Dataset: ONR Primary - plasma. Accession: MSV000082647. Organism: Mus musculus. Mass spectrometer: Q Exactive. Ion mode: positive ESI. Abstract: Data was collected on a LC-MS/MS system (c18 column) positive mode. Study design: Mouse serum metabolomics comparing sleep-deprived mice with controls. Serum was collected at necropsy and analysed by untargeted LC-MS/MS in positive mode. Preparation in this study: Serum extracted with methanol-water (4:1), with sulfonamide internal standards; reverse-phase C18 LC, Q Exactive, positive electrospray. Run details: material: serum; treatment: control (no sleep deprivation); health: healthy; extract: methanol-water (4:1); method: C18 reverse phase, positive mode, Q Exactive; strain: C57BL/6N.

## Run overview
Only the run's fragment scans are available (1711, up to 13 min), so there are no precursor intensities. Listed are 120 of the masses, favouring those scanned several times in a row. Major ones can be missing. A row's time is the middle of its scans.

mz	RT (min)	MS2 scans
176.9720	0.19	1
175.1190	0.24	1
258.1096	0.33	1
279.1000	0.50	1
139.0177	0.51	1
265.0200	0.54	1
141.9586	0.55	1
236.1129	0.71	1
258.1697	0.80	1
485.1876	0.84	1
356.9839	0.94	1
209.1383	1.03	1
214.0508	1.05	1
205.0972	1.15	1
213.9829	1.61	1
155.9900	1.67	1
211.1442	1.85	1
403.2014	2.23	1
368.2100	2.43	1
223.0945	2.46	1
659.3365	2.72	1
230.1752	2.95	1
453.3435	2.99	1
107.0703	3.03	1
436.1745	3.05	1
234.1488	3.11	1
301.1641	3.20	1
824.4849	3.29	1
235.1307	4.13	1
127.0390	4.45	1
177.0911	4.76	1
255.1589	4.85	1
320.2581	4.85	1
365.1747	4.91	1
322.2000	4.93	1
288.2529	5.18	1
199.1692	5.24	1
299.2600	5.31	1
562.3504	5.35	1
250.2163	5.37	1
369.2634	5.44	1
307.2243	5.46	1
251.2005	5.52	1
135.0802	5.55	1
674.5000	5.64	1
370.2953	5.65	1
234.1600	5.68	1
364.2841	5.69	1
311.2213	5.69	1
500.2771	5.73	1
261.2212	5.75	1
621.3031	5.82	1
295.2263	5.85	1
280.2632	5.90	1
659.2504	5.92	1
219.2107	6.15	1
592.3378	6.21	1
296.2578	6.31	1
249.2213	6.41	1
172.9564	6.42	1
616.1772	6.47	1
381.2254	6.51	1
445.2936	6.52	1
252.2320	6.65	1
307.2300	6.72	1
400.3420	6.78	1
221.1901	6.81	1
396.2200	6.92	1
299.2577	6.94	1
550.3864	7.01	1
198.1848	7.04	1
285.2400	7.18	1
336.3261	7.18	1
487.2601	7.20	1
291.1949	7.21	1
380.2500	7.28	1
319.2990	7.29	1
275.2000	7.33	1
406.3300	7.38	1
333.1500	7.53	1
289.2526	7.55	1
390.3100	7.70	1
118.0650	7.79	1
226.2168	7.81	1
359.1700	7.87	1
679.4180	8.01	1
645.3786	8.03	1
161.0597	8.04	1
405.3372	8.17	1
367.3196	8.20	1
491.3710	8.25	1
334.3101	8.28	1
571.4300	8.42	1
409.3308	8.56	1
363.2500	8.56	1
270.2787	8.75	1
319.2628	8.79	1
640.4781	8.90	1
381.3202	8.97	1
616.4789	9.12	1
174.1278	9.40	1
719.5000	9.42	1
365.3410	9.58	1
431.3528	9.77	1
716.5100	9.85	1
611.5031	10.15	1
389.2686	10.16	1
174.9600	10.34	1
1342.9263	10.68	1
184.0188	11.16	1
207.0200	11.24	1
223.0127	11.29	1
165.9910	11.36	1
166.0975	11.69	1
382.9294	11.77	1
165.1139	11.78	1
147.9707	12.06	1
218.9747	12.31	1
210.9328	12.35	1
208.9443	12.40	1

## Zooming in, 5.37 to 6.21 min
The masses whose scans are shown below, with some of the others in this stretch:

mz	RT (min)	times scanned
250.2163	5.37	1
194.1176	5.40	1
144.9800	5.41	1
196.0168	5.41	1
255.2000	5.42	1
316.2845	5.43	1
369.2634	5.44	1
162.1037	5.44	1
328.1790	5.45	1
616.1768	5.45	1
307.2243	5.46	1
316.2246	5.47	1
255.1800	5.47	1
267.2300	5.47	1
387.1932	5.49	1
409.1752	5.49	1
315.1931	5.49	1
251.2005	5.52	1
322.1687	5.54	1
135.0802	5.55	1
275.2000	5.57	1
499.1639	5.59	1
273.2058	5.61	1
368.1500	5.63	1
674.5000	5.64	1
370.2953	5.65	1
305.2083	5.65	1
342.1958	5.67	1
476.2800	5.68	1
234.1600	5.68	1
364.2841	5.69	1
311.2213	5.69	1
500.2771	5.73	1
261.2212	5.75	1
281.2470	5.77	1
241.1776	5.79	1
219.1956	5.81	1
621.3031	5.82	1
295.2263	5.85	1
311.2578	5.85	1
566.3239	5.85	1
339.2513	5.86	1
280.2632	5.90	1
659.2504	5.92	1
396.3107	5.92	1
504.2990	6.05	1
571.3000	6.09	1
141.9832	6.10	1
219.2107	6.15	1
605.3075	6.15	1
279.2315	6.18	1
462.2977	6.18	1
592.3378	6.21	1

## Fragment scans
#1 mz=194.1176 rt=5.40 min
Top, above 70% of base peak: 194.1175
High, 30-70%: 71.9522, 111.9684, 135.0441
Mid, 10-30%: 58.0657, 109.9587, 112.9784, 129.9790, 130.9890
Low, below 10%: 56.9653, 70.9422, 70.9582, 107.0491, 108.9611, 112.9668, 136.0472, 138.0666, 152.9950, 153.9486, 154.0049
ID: Likely formula C11H16NO2 ([M]+, ion C11H16NO2+).

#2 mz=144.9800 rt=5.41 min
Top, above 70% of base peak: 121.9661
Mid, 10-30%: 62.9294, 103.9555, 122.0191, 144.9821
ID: Likely inorganic or metal-containing ion. Estimated probability 0.80.

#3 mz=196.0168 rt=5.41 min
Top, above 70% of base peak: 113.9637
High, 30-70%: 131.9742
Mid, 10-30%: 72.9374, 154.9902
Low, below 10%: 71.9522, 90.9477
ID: Likely inorganic or metal-containing ion. Estimated probability 0.80.

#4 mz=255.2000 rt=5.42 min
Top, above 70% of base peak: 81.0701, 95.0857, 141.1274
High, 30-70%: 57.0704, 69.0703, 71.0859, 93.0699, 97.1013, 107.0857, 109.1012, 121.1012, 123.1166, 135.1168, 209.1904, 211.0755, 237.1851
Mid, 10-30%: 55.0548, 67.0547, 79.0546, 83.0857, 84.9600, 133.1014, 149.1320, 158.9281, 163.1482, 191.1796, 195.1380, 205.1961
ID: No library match. No confident formula. Low-mass fragments fit 55.0548 C4H7+.

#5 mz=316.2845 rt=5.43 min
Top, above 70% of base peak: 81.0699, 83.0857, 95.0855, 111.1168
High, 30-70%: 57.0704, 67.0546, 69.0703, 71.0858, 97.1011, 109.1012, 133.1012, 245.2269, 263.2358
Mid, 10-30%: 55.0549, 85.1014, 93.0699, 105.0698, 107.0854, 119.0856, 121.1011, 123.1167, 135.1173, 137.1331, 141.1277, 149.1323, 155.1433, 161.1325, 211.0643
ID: Likely formula C18H34O3 ([M+NH4]+, ion C18H38NO3+). Estimated probability 0.79.
Fragment ions:
  55.0549 = C4H7+
  57.0704 = C4H9+
  67.0546 = C5H7+
  69.0703 = C5H9+
  71.0858 = C5H11+
  81.0699 = C6H9+
  83.0857 = C6H11+
  85.1014 = C6H13+
  93.0699 = C7H9+
  95.0855 = C7H11+
  97.1011 = C7H13+
  105.0698 = C8H9+
  107.0854 = C8H11+
  109.1012 = C8H13+
  111.1168 = C8H15+
  119.0856 = C9H11+
  121.1011 = C9H13+
  123.1167 = C9H15+
  133.1012 = C10H13+
  135.1173 = C10H15+
  137.1331 = C10H17+
  141.1277 = C9H17O+
  149.1323 = C11H17+
  155.1433 = C10H19O+
  161.1325 = C12H17+
  245.2269 = C18H29+

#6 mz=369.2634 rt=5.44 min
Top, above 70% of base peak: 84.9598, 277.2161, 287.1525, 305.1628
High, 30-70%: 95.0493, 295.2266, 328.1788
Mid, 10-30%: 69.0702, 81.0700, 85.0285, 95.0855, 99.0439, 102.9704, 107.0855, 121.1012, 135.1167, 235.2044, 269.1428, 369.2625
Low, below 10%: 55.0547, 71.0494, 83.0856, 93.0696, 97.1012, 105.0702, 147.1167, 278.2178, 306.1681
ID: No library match. No confident formula. Low-mass fragments fit 135.1167 C10H15+, 121.1012 C9H13+, 107.0855 C8H11+, 99.0439 C5H7O2+, 97.1012 C7H13+, 95.0855 C7H11+, 95.0493 C6H7O+, 85.0285 C4H5O2+, 83.0856 C6H11+, 81.0700 C6H9+, 71.0494 C4H7O+, 69.0702 C5H9+.

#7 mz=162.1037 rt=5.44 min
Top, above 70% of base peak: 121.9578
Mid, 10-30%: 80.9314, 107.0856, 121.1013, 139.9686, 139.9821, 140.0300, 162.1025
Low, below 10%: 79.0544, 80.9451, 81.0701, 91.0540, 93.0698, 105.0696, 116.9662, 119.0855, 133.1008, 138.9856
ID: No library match. No confident formula. Low-mass fragments fit 133.1008 C10H13+, 121.1013 C9H13+, 119.0855 C9H11+, 107.0856 C8H11+, 105.0696 C8H9+, 93.0698 C7H9+, 91.0540 C7H7+, 81.0701 C6H9+, 79.0544 C6H7+.

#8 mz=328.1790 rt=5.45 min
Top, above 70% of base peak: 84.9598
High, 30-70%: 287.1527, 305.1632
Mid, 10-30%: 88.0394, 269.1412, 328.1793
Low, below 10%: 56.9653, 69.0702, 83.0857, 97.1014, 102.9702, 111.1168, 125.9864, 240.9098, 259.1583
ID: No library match. No confident formula. Low-mass fragments fit 97.1014 C7H13+, 88.0394 C3H6NO2+, 69.0702 C5H9+.

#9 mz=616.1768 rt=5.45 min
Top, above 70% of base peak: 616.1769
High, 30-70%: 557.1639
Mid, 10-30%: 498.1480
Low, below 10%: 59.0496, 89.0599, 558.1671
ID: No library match. No confident formula. Low-mass fragments fit 89.0599 C4H9O2+, 59.0496 C3H7O+.

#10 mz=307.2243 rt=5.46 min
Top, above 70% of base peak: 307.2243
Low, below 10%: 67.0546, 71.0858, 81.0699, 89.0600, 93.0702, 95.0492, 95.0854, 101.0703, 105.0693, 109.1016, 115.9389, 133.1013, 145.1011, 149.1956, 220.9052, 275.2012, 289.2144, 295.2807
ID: Ion formula probably C17H32NaO3+. This scan alone may not settle the call. Estimated probability 0.69.
Fragment ions:
  67.0546 = C5H7+
  71.0858 = C5H11+
  81.0699 = C6H9+
  93.0702 = C7H9+
  95.0492 = C6H7O+
  95.0854 = C7H11+
  105.0693 = C8H9+
  109.1016 = C8H13+
  133.1013 = C10H13+
  145.1011 = C11H13+
  289.2144 = C17H30NaO2+ (H2O lost)
  307.2243 = precursor

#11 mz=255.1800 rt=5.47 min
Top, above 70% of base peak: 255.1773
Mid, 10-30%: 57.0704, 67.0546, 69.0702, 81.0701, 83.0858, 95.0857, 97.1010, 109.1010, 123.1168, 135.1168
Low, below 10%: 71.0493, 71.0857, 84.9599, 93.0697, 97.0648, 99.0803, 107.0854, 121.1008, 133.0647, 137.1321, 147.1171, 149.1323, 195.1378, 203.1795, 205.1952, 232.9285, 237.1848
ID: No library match. No confident formula. Low-mass fragments fit 69.0702 C5H9+, 67.0546 C5H7+, 57.0704 C4H9+.

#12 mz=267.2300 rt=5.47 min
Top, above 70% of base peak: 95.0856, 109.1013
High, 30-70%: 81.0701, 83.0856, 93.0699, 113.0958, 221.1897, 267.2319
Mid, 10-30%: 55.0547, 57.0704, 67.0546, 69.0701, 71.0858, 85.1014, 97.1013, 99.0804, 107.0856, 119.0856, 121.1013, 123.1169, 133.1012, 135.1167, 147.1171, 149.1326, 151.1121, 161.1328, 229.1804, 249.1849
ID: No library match. No confident formula. Low-mass fragments fit 149.1326 C11H17+, 135.1167 C10H15+, 123.1169 C9H15+, 121.1013 C9H13+, 113.0958 C7H13O+, 109.1013 C8H13+, 107.0856 C8H11+, 99.0804 C6H11O+, 97.1013 C7H13+, 95.0856 C7H11+, 93.0699 C7H9+, 85.1014 C6H13+, 83.0856 C6H11+, 71.0858 C5H11+, 67.0546 C5H7+, 57.0704 C4H9+, 55.0547 C4H7+.

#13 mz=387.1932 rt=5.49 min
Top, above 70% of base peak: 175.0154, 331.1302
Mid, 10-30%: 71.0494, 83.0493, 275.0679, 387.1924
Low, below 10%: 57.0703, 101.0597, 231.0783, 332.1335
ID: Ion formula probably C21H27N2O5+. Estimated probability 0.75.
Fragment ions:
  57.0703 = C4H9+
  71.0494 = C4H7O+
  83.0493 = C5H7O+
  101.0597 = C5H9O2+
  331.1302 = C17H19N2O5+ (C4H8 lost)
  387.1924 = precursor

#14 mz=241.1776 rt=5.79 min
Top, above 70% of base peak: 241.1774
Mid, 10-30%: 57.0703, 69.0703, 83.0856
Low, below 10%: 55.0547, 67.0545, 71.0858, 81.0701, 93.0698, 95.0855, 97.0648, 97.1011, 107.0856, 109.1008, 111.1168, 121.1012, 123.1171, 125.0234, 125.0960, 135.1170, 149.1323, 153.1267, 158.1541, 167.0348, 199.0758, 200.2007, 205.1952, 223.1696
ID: Likely formula C12H26O3 ([M+Na]+, ion C12H26NaO3+). Another ion of the same compound would help confirm this. Estimated probability 0.90.
Fragment ions:
  55.0547 = C4H7+
  57.0703 = C4H9+
  67.0545 = C5H7+
  69.0703 = C5H9+
  71.0858 = C5H11+
  81.0701 = C6H9+
  83.0856 = C6H11+
  93.0698 = C7H9+
  95.0855 = C7H11+
  97.0648 = C6H9O+
  97.1011 = C7H13+
  107.0856 = C8H11+
  109.1008 = C8H13+
  111.1168 = C8H15+
  121.1012 = C9H13+
  123.1171 = C9H15+
  125.0960 = C8H13O+
  135.1170 = C10H15+
  149.1323 = C11H17+
  153.1267 = C10H17O+
  241.1774 = precursor

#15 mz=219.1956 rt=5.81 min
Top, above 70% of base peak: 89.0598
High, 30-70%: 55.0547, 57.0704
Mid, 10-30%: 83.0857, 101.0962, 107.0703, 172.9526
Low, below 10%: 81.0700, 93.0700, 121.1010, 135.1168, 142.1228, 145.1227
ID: Elutes with scan 14, and together they fit one molecule, C12H26O3, as [M+Na]+ there and [M+H]+ here. [M+H]+ of C12H26O3; best candidate, uncertain: 1-[2-(2-butoxyethoxy)ethoxy]butane, CCCCOCCOCCOCCCC. Estimated probability 0.70. Likely class: Organooxygen compounds.
Fragment ions:
  55.0547 = C4H7+
  57.0704 = C4H9+
  81.0700 = C6H9+
  83.0857 = C6H11+
  93.0700 = C7H9+
  101.0962 = C6H13O+
  107.0703 = C4H11O3+
  121.1010 = C9H13+
  135.1168 = C10H15+
  145.1227 = C8H17O2+ (C4H10O lost)
Chance of each structure for C12H26O3 [M+H]+:
  1-[2-(2-butoxyethoxy)ethoxy]butane, CCCCOCCOCCOCCCC 0.70
  something else 0.30

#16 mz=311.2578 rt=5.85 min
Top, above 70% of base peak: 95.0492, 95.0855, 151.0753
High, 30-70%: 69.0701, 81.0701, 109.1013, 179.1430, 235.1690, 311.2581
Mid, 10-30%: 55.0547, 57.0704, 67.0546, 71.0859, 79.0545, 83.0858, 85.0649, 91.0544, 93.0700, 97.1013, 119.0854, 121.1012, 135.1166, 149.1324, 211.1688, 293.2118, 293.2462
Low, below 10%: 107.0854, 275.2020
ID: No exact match. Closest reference: FA 18:1 ([M+H]+ 283.2632), shifted by +27.9949 (+CO). Formula C19H34O3, [M+H]+. The link is tentative.
Fragment ions:
  55.0547 = C4H7+
  57.0704 = C4H9+
  67.0546 = C5H7+
  69.0701 = C5H9+
  71.0859 = C5H11+
  79.0545 = C6H7+
  81.0701 = C6H9+
  83.0858 = C6H11+
  85.0649 = C5H9O+
  91.0544 = C7H7+
  93.0700 = C7H9+
  95.0492 = C6H7O+
  95.0855 = C7H11+
  97.1013 = C7H13+
  107.0854 = C8H11+
  109.1013 = C8H13+
  119.0854 = C9H11+
  121.1012 = C9H13+
  135.1166 = C10H15+
  149.1324 = C11H17+
  179.1430 = C12H19O+
  311.2581 = precursor

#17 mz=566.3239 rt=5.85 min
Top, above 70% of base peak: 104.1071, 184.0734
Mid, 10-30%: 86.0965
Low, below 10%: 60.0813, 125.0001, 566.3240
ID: Ion formula probably C30H49NO7P+. Estimated probability 0.51.
Fragment ions:
  60.0813 = C3H10N+
  86.0965 = C5H12N+
  104.1071 = C5H14NO+
  125.0001 = C2H6O4P+
  184.0734 = C5H15NO4P+
  566.3240 = precursor

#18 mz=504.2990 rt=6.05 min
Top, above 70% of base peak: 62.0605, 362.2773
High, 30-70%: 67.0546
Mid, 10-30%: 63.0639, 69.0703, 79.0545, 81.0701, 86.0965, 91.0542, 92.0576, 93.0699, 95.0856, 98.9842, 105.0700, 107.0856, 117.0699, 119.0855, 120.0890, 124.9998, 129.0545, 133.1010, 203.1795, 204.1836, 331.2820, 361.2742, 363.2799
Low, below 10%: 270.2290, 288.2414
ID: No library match. No confident formula. Low-mass fragments fit 133.1010 C10H13+, 129.0545 C6H9O3+, 119.0855 C9H11+, 117.0699 C9H9+, 107.0856 C8H11+, 105.0700 C8H9+, 95.0856 C7H11+, 93.0699 C7H9+, 91.0542 C7H7+, 86.0965 C5H12N+, 81.0701 C6H9+, 79.0545 C6H7+, 69.0703 C5H9+, 67.0546 C5H7+, 62.0605 C2H8NO+. Commonly read as 91.0542 (benzyl or tropylium), 86.0965 (leucine or isoleucine immonium), though other structures fit.

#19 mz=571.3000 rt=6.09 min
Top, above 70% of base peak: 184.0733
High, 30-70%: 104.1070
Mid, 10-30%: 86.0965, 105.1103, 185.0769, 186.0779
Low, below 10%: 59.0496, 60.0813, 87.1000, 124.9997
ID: Ion formula probably C24H48N2O11P+. Estimated probability 0.63.
Fragment ions:
  59.0496 = C3H7O+
  60.0813 = C3H10N+
  86.0965 = C5H12N+
  104.1070 = C5H14NO+
  124.9997 = C2H6O4P+
  184.0733 = C5H15NO4P+

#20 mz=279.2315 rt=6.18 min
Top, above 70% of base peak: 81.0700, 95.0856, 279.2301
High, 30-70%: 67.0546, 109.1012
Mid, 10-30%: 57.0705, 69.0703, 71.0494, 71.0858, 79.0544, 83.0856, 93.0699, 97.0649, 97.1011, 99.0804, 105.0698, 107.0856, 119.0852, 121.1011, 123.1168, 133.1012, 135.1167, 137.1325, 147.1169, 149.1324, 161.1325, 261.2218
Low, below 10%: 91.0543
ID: Lipid FA 18:2;O (C18H32O3, [M+H-H2O]+), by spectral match.
Fragment ions:
  57.0705 = C4H9+
  67.0546 = C5H7+
  69.0703 = C5H9+
  71.0494 = C4H7O+
  71.0858 = C5H11+
  79.0544 = C6H7+
  81.0700 = C6H9+
  83.0856 = C6H11+
  91.0543 = C7H7+
  93.0699 = C7H9+
  95.0856 = C7H11+
  97.0649 = C6H9O+
  97.1011 = C7H13+
  99.0804 = C6H11O+
  105.0698 = C8H9+
  107.0856 = C8H11+
  109.1012 = C8H13+
  119.0852 = C9H11+
  121.1011 = C9H13+
  123.1168 = C9H15+
  133.1012 = C10H13+
  135.1167 = C10H15+
  137.1325 = C10H17+
  147.1169 = C11H15+
  149.1324 = C11H17+
  261.2218 = C18H29O+ (H2O lost)
  279.2301 = precursor

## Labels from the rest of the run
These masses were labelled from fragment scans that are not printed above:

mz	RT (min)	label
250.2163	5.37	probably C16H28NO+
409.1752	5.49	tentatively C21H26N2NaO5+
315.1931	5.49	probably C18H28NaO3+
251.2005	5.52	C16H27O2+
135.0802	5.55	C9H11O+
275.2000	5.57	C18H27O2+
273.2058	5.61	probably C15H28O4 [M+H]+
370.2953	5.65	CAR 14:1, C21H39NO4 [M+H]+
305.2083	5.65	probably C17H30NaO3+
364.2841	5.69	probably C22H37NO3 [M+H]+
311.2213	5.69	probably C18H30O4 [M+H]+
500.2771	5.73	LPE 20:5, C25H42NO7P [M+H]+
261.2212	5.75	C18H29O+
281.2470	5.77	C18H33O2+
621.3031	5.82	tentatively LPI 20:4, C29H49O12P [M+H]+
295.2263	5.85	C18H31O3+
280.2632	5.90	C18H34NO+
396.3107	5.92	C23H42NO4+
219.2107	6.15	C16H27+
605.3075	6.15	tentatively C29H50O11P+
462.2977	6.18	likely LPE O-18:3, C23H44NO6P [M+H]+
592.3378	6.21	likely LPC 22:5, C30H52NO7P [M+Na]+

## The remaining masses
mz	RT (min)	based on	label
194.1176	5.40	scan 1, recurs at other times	probably C11H16NO2 [M]+ (perhaps background, or a peak's tail)
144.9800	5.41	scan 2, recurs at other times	probably an inorganic or metal-containing ion (perhaps background, or a peak's tail)
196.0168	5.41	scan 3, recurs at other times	probably an inorganic or metal-containing ion (perhaps background, or a peak's tail)
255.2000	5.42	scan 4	unlabelled
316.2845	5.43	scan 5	probably C18H34O3 [M+NH4]+
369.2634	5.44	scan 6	unlabelled
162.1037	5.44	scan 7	unlabelled
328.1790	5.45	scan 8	unlabelled
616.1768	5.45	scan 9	unlabelled
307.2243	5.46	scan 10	tentatively C17H32NaO3+
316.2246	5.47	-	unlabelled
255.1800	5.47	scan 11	unlabelled
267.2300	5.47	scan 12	unlabelled
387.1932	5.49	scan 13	tentatively C21H27N2O5+
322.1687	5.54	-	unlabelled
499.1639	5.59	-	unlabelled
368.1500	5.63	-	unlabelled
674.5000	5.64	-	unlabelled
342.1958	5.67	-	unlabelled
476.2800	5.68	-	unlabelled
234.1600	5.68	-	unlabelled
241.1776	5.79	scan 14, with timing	probably [M+Na]+ of the molecule that gives 219.1956 (tentatively 1-[2-(2-butoxyethoxy)ethoxy]butane), usually a lab contaminant
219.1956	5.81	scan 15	tentatively 1-[2-(2-butoxyethoxy)ethoxy]butane, C12H26O3 [M+H]+, usually a lab contaminant
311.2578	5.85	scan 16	probably C19H34O3 [M+H]+
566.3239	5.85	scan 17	tentatively C30H49NO7P+
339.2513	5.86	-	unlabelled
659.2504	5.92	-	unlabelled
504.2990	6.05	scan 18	unlabelled
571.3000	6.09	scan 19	tentatively C24H48N2O11P+
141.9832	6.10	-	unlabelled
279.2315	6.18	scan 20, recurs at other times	putatively FA 18:2;O, C18H32O3 [M+H-H2O]+ (perhaps background, or a peak's tail)

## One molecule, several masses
- At 5.81 min, 2 masses probably come from one molecule, tentatively 1-[2-(2-butoxyethoxy)ethoxy]butane (C12H26O3), usually a lab contaminant: 219.1956 [M+H]+ and 241.1776 [M+Na]+.